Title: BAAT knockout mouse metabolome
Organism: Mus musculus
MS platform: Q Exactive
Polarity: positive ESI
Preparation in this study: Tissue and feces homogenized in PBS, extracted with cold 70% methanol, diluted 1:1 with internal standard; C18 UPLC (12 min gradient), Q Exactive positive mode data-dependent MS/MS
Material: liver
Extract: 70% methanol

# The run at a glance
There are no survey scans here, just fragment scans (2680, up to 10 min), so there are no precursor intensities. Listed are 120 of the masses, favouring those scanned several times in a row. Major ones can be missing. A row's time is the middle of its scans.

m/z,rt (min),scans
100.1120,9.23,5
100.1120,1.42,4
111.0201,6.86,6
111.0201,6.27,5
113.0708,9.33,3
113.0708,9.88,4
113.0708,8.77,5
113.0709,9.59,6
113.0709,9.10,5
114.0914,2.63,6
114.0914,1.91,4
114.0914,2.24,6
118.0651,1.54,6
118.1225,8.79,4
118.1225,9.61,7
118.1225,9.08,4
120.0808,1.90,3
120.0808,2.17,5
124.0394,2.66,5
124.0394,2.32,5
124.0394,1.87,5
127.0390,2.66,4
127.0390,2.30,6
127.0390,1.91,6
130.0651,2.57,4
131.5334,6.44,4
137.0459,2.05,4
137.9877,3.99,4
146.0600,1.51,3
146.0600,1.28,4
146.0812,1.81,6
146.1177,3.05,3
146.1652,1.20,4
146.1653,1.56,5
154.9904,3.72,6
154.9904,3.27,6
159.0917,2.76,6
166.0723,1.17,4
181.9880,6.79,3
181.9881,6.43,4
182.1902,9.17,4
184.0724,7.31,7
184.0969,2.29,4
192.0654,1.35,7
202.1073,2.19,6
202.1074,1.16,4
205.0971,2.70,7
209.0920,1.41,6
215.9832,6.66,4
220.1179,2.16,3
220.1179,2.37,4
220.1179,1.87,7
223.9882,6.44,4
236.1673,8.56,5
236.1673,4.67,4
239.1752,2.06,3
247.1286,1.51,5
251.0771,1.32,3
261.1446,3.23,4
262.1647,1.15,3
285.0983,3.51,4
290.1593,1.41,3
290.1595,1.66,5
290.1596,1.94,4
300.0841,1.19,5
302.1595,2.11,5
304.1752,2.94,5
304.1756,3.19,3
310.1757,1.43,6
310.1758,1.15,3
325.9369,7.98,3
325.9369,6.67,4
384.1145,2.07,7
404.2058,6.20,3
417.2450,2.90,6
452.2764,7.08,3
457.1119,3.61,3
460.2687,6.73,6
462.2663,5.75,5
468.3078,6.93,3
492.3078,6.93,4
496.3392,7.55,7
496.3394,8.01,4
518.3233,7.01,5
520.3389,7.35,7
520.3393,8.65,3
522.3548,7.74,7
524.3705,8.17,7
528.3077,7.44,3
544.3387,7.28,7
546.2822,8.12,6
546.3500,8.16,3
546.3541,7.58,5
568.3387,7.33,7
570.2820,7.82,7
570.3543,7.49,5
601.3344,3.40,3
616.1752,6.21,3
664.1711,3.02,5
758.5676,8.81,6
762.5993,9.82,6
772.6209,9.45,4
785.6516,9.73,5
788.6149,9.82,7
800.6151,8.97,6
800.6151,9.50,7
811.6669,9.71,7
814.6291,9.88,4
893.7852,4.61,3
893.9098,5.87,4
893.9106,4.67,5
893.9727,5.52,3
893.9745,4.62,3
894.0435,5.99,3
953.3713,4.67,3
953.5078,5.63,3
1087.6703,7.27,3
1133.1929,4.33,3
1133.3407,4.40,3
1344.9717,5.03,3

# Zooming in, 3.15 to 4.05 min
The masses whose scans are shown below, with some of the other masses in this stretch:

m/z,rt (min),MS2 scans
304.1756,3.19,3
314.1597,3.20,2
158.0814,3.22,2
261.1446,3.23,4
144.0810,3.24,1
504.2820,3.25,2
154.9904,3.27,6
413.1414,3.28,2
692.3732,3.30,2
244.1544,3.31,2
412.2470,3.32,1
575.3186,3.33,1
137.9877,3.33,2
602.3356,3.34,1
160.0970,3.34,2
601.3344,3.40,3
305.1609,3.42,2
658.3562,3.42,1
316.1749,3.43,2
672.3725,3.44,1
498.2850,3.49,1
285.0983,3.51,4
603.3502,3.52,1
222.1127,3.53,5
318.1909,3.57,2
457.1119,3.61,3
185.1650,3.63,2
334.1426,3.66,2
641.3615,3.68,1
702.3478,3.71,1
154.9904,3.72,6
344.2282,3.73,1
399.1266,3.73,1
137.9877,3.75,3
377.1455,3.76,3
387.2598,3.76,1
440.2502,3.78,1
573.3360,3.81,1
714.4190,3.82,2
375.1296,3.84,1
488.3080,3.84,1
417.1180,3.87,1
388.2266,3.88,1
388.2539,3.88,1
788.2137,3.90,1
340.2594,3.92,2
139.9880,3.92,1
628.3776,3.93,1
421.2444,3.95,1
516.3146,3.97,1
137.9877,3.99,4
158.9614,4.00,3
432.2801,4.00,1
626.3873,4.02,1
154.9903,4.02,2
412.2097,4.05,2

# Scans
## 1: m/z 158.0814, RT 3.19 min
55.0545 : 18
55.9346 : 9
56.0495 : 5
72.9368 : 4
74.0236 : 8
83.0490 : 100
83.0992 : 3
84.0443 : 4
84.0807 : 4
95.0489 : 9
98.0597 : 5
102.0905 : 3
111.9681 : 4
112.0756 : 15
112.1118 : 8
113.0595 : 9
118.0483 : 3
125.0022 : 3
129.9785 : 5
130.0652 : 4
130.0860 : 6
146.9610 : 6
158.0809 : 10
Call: Likely formula C7H11NO3 ([M+H]+, ion C7H12NO3+). (p = 0.74).
Peaks: 158.0809 C7H12NO3+ precursor; 130.0860 C6H12NO2+ (CO lost); 113.0595 C6H9O2+ (CH3NO lost); 112.0756 C6H10NO+ (CH2O2 lost); 98.0597 C5H8NO+ (C2H4O2 lost); 95.0489 C6H7O+ (CH5NO2 lost); 83.0490 C5H7O+ (C2H5NO2 lost); 74.0236 C2H4NO2+ (C5H8O lost); 56.0495 C3H6N+ (C4H6O3 lost); 55.0545 C4H7+ (C3H5NO3 lost)
Candidates for C7H11NO3 [M+H]+, with the chance of each: 0.06 CC(C)=CC(=O)NCC(=O)O; 0.04 Tiglylglycine, CC=C(C)C(=O)NCC(=O)O; 0.90 other

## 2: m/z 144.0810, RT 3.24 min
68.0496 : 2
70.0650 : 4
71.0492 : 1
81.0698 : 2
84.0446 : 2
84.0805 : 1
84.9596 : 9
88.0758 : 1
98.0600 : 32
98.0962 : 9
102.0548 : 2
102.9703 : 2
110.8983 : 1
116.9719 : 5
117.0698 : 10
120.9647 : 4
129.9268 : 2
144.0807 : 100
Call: Composition C10H10N+; not identified further.

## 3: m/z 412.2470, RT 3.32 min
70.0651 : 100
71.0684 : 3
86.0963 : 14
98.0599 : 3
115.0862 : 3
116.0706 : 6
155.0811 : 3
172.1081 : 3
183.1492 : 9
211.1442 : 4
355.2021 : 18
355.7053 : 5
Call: Small ions: 116.0706 C5H10NO2+, 86.0963 C5H12N+, 70.0651 C4H8N+.

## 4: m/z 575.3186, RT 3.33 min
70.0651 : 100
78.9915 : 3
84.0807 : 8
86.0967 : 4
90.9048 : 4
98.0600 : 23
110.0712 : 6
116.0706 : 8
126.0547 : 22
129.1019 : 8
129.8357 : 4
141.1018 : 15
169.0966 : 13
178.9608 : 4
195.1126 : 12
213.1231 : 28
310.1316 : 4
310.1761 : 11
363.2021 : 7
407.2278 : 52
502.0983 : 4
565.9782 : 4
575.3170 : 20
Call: [M+H]+ of C28H42N6O7; a weak lead is CC(NC(=O)C1CCCN1)C(=O)N1CCCC1C(=O)N1CCCC1C(=O)N1CCCC1C(=O)N1CCCC1C(=O)O or something close to it. (p = 0.52). Likely class: Polypeptides.
Peaks: 575.3170 C28H43N6O7+ precursor; 407.2278 C20H31N4O5+ (C8H12N2O2 lost); 363.2021 C18H27N4O4+; 310.1761 C15H24N3O4+; 213.1231 C10H17N2O3+; 195.1126 C10H15N2O2+; 169.0966 C8H13N2O2+; 141.1018 C7H13N2O+; 126.0547 C6H8NO2+; 116.0706 C5H10NO2+; 110.0712 C5H8N3+; 98.0600 C5H8NO+; 84.0807 C5H10N+; 70.0651 C4H8N+

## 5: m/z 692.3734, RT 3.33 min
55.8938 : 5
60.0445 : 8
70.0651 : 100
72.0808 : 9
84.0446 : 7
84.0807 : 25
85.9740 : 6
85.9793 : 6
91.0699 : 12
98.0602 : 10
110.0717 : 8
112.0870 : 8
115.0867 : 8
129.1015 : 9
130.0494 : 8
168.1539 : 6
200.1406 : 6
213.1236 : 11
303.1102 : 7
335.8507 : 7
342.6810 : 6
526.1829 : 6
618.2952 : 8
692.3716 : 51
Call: Likely formula C31H49N9O9 ([M+H]+, ion C31H50N9O9+). A better scan would help confirm this. (p = 0.85).
Peaks: 692.3716 C31H50N9O9+ precursor; 303.1102 C15H11N8+; 213.1236 C10H17N2O3+; 130.0494 C5H8NO3+; 115.0867 C5H11N2O+; 112.0870 C5H10N3+; 110.0717 C5H8N3+; 98.0602 C5H8NO+; 84.0807 C5H10N+; 84.0446 C4H6NO+; 72.0808 C4H10N+; 70.0651 C4H8N+; 60.0445 C2H6NO+

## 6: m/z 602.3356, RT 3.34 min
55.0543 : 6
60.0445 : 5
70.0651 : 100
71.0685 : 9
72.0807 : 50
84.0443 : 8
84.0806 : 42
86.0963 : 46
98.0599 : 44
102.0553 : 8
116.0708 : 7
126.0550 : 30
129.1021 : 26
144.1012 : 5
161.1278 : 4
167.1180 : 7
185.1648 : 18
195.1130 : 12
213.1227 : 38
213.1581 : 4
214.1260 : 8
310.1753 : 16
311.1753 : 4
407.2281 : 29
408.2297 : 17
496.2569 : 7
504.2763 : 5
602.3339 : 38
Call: [M+H]+ of C30H44N6O7; a weak lead is O=C(O)C1CCCN1C(=O)C1CCCN1C(=O)C1CCCN1C(=O)C1CCCN1C(=O)C1CCCN1C(=O)C1CCCN1 or something close to it. The selected precursor is its M+1 isotope peak. (p = 0.64)

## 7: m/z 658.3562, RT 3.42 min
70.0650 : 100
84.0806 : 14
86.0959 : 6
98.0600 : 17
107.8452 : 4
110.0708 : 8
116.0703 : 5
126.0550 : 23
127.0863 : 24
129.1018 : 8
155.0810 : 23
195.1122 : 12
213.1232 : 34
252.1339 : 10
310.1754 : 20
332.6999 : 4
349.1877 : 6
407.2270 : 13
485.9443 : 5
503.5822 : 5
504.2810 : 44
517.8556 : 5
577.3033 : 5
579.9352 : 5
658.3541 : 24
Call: Likely formula C32H47N7O8 ([M+H]+, ion C32H48N7O8+). (p = 0.88). Likely class: Polypeptides.
Peaks: 658.3541 C32H48N7O8+ precursor; 504.2810 C25H38N5O6+ (C7H10N2O2 lost); 310.1754 C15H24N3O4+; 252.1339 C12H18N3O3+; 213.1232 C10H17N2O3+; 195.1122 C10H15N2O2+; 155.0810 C7H11N2O2+; 127.0863 C6H11N2O+; 126.0550 C6H8NO2+; 116.0703 C5H10NO2+; 110.0708 C5H8N3+; 98.0600 C5H8NO+; 86.0959 C5H12N+; 84.0806 C5H10N+; 70.0650 C4H8N+
Candidates for C32H47N7O8 [M+H]+, with the chance of each: 0.20 NCC(=O)N1CCCC1C(=O)N1CCCC1C(=O)N1CCCC1C(=O)N1CCCC1C(=O)N1CCCC1C(=O)N1CCCC1C(=O)O (in silico); 0.80 other

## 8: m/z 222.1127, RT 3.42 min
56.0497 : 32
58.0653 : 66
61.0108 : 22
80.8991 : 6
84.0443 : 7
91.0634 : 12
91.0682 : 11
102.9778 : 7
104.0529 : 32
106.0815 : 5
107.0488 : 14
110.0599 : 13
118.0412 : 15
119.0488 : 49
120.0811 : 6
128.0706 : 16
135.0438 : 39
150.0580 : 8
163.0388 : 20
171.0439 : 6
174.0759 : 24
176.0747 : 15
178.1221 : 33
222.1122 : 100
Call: Best ion formula, uncertain: C12H16NO3+. (p = 0.56).
Peaks: 222.1122 C12H16NO3+ precursor; 178.1221 C11H16NO+ (CO2 lost); 163.0388 C9H7O3+ (C3H9N lost); 135.0438 C8H7O2+ (C4H9NO lost); 128.0706 C6H10NO2+ (C6H6O lost); 119.0488 C8H7O+ (C4H9NO2 lost); 118.0412 C8H6O+•; 110.0599 C6H8NO+ (C6H8O2 lost); 107.0488 C7H7O+ (C5H9NO2 lost); 84.0443 C4H6NO+ (C8H10O2 lost); 58.0653 C3H8N+ (C9H8O3 lost); 56.0497 C3H6N+ (C9H10O3 lost)

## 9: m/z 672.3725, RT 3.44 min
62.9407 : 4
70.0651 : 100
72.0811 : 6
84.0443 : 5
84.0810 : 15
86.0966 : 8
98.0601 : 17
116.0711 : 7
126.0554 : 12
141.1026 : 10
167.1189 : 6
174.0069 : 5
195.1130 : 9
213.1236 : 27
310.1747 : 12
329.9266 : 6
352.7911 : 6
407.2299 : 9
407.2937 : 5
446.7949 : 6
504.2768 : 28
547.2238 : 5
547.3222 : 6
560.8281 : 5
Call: Best ion formula, uncertain: C33H50N7O8+. (p = 0.52).
Peaks: 547.3222 C27H43N6O6+ (C6H7NO2 lost); 504.2768 C20H38N7O8+ (C13H12 lost); 407.2937 C28H39O2+; 213.1236 C10H17N2O3+; 195.1130 C10H15N2O2+; 141.1026 C7H13N2O+; 126.0554 C6H8NO2+; 116.0711 C5H10NO2+; 98.0601 C5H8NO+; 86.0966 C5H12N+; 84.0810 C5H10N+; 84.0443 C4H6NO+; 72.0811 C4H10N+; 70.0651 C4H8N+
Candidates for C33H49N7O8 [M+H]+, with the chance of each: 0.27 CC(NC(=O)C1CCCN1)C(=O)N1CCCC1C(=O)N1CCCC1C(=O)N1CCCC1C(=O)N1CCCC1C(=O)N1CCCC1C(=O)O; 0.12 CC(N)C(=O)N1CCCC1C(=O)N1CCCC1C(=O)N1CCCC1C(=O)N1CCCC1C(=O)N1CCCC1C(=O)N1CCCC1C(=O)O; 0.61 other

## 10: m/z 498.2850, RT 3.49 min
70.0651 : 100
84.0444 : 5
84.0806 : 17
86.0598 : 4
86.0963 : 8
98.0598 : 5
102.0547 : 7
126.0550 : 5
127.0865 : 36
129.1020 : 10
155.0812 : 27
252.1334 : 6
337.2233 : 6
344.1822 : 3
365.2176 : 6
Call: Small ions: 155.0812 C7H11N2O2+, 127.0865 C6H11N2O+, 126.0550 C6H8NO2+, 102.0547 C4H8NO2+, 98.0598 C5H8NO+, 86.0963 C5H12N+, 84.0806 C5H10N+, 84.0444 C4H6NO+, 70.0651 C4H8N+.

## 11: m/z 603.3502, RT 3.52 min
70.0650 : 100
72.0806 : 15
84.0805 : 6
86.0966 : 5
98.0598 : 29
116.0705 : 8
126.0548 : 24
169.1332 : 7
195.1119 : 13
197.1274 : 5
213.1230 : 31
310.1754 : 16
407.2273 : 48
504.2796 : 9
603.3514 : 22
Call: [M+H]+ of C30H46N6O7; probably CC(C)C(N)C(=O)N1CCCC1C(=O)N1CCCC1C(=O)N1CCCC1C(=O)N1CCCC1C(=O)N1CCCC1C(=O)O or a near isomer. (p = 0.77). Likely class: Polypeptides.
Peaks: 603.3514 C30H47N6O7+ precursor; 504.2796 C25H38N5O6+ (C5H9NO lost); 407.2273 C20H31N4O5+ (C10H16N2O2 lost); 310.1754 C15H24N3O4+; 213.1230 C10H17N2O3+; 197.1274 C10H17N2O2+; 195.1119 C10H15N2O2+; 169.1332 C9H17N2O+; 126.0548 C6H8NO2+; 116.0705 C5H10NO2+; 98.0598 C5H8NO+; 86.0966 C5H12N+; 84.0805 C5H10N+; 72.0806 C4H10N+; 70.0650 C4H8N+

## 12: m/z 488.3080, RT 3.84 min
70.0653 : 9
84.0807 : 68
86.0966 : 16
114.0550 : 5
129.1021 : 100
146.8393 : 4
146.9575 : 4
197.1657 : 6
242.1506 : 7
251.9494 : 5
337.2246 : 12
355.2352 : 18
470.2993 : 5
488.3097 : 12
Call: Small ions: 86.0966 C5H12N+, 84.0807 C5H10N+, 70.0653 C4H8N+.

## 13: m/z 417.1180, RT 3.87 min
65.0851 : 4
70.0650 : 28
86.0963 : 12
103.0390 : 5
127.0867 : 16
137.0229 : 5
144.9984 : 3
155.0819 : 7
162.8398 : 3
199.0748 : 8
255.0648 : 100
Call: Precursor loses C6H10O5 to 255.0648. Small ions: 127.0867 C6H11N2O+, 103.0390 C4H7O3+, 86.0963 C5H12N+, 70.0650 C4H8N+. Candidate ion formulas, none certain: C14H21N6O7S+, score 0.16.

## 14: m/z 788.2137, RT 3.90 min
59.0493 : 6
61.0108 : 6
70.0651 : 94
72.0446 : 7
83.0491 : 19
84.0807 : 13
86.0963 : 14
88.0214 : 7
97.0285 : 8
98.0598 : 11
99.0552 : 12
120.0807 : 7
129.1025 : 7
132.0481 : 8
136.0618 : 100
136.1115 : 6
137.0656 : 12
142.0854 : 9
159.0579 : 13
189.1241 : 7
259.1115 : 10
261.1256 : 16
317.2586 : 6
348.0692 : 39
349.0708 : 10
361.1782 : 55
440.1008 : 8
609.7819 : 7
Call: Small ions: 136.1115 C9H14N+, 136.0618 C5H6N5+, 99.0552 C4H7N2O+, 98.0598 C5H8NO+, 97.0285 C5H5O2+, 86.0963 C5H12N+, 84.0807 C5H10N+, 83.0491 C5H7O+, 72.0446 C3H6NO+, 70.0651 C4H8N+, 59.0493 C3H7O+.

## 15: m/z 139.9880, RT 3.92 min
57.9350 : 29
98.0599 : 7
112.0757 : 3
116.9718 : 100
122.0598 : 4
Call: Reads as inorganic or metal-containing ion. A better scan would help confirm this. (p = 0.78)

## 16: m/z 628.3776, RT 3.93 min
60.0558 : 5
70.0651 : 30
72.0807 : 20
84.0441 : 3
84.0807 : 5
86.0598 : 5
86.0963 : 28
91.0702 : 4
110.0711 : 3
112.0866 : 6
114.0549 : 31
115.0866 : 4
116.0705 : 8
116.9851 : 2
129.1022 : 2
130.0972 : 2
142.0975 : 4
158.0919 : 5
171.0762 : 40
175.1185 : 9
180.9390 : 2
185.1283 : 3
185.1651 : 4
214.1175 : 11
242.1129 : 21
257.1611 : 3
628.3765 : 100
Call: Small ions: 171.0762 C7H11N2O3+, 158.0919 C6H12N3O2+, 142.0975 C6H12N3O+, 130.0972 C5H12N3O+, 116.0705 C5H10NO2+, 115.0866 C5H11N2O+, 114.0549 C5H8NO2+, 112.0866 C5H10N3+, 110.0711 C5H8N3+, 86.0963 C5H12N+, 86.0598 C4H8NO+, 84.0807 C5H10N+, 84.0441 C4H6NO+, 72.0807 C4H10N+, 70.0651 C4H8N+.

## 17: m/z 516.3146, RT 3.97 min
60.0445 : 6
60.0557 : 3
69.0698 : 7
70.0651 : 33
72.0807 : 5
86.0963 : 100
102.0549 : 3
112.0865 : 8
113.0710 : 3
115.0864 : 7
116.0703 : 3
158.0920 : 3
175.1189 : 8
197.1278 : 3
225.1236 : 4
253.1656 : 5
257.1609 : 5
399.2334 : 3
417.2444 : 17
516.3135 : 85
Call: Likely formula C22H41N7O7 ([M+H]+, ion C22H42N7O7+). (p = 0.85).
Peaks: 516.3135 C22H42N7O7+ precursor; 417.2444 C17H33N6O6+ (C5H9NO lost); 257.1609 C11H21N4O3+; 253.1656 C12H21N4O2+; 175.1189 C6H15N4O2+; 115.0864 C5H11N2O+; 112.0865 C5H10N3+; 86.0963 C5H12N+; 72.0807 C4H10N+; 70.0651 C4H8N+; 69.0698 C5H9+; 60.0445 C2H6NO+

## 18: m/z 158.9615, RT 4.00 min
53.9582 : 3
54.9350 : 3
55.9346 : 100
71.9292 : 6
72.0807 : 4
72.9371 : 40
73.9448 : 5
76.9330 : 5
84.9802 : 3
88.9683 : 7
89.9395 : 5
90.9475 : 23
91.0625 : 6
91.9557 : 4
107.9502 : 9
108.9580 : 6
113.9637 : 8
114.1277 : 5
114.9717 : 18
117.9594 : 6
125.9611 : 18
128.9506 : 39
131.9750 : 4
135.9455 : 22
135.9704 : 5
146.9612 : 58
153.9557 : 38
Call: Reads as salt cluster ion. (p = 0.80)

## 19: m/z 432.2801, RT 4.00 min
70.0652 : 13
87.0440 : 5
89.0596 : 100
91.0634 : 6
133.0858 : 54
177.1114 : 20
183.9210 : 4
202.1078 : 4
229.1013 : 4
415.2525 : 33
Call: [M+NH4]+ of C18H38O10, probably Nonaethylene glycol, OCCOCCOCCOCCOCCOCCOCCOCCOCCO. (p = 0.86). Likely class: Organooxygen compounds.
Peaks: 415.2525 C18H39O10+ (NH3 lost); 177.1114 C8H17O4+ (piece *CCOCCOCCOCCO); 133.0858 C6H13O3+ (piece *CCOCCOCCO); 89.0596 C4H9O2+ (piece *CCOCCO); 87.0440 C4H7O2+
Candidates for C18H38O10 [M+NH4]+, with the chance of each: 0.86 Nonaethylene glycol, OCCOCCOCCOCCOCCOCCOCCOCCOCCO; 0.14 other

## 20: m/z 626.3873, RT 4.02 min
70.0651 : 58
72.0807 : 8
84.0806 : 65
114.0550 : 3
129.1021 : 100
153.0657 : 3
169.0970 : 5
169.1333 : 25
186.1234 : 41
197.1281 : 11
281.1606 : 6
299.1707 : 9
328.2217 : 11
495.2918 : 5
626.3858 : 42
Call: Likely formula C29H51N7O8 ([M+H]+, ion C29H52N7O8+). (p = 0.73).
Peaks: 626.3858 C29H52N7O8+ precursor; 495.2918 C23H39N6O6+ (C6H13NO2 lost); 281.1606 C13H21N4O3+; 197.1281 C10H17N2O2+; 186.1234 C8H16N3O2+; 169.1333 C9H17N2O+; 169.0970 C8H13N2O2+; 84.0806 C5H10N+; 72.0807 C4H10N+; 70.0651 C4H8N+

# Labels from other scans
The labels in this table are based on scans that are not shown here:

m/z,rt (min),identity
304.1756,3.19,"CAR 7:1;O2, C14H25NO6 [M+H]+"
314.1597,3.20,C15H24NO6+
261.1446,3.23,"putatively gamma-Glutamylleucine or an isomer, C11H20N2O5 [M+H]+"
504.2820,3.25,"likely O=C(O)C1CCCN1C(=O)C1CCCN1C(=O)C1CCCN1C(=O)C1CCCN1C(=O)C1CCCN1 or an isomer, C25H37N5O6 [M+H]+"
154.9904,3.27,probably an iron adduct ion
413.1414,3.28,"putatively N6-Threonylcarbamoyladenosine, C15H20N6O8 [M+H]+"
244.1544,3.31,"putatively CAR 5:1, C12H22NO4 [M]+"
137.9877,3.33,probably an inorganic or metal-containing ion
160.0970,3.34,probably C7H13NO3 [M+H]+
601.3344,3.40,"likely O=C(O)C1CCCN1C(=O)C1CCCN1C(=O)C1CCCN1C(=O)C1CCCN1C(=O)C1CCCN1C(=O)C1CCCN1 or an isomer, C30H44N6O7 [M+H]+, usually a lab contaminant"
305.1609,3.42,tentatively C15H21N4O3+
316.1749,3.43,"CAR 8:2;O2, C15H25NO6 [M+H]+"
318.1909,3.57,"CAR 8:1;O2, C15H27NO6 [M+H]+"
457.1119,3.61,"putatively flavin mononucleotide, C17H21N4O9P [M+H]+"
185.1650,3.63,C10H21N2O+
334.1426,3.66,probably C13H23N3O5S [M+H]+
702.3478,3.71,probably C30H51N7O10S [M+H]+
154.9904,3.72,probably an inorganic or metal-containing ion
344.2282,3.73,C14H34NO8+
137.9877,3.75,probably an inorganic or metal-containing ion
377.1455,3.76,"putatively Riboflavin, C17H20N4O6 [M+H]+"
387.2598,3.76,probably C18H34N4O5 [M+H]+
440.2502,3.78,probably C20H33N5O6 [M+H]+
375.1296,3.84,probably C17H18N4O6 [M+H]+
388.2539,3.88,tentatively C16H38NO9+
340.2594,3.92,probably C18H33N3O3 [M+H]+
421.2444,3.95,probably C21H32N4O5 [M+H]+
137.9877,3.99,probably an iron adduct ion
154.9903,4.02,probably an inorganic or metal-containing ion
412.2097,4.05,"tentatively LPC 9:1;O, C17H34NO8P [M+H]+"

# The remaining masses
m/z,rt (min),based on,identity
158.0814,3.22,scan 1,probably C7H11NO3 [M+H]+
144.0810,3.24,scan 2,probably C10H10N+
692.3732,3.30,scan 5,probably C31H49N9O9 [M+H]+
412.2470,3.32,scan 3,unassigned
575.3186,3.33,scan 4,"tentatively CC(NC(=O)C1CCCN1)C(=O)N1CCCC1C(=O)N1CCCC1C(=O)N1CCCC1C(=O)N1CCCC1C(=O)O or an isomer, C28H42N6O7 [M+H]+"
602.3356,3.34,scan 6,perhaps an isotope peak of C30H45N6O7+
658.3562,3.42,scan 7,probably C32H47N7O8 [M+H]+
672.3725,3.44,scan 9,tentatively C33H50N7O8+
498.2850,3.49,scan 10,unassigned
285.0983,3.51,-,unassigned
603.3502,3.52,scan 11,"likely CC(C)C(N)C(=O)N1CCCC1C(=O)N1CCCC1C(=O)N1CCCC1C(=O)N1CCCC1C(=O)N1CCCC1C(=O)O or an isomer, C30H46N6O7 [M+H]+"
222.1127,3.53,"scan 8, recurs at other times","tentatively C12H16NO3+ (perhaps background, or a peak's tail)"
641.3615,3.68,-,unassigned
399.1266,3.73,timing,probably [M+Na]+ of the molecule that gives 377.1455 (putatively Riboflavin)
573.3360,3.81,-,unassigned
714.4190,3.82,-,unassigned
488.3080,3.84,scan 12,unassigned
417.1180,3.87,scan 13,unassigned
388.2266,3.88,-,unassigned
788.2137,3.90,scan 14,unassigned
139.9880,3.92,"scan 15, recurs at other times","probably an inorganic or metal-containing ion (perhaps background, or a peak's tail)"
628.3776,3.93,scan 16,unassigned
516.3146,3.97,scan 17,probably C22H41N7O7 [M+H]+
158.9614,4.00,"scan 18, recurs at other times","probably a salt cluster ion (perhaps background, or a peak's tail)"
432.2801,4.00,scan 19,"likely Nonaethylene glycol, C18H38O10 [M+NH4]+, usually a lab contaminant"
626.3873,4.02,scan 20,probably C29H51N7O8 [M+H]+

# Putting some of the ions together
- At 3.76 min, 2 masses probably come from one molecule, putatively Riboflavin (C17H20N4O6): 377.1455 [M+H]+ and 399.1266 [M+Na]+.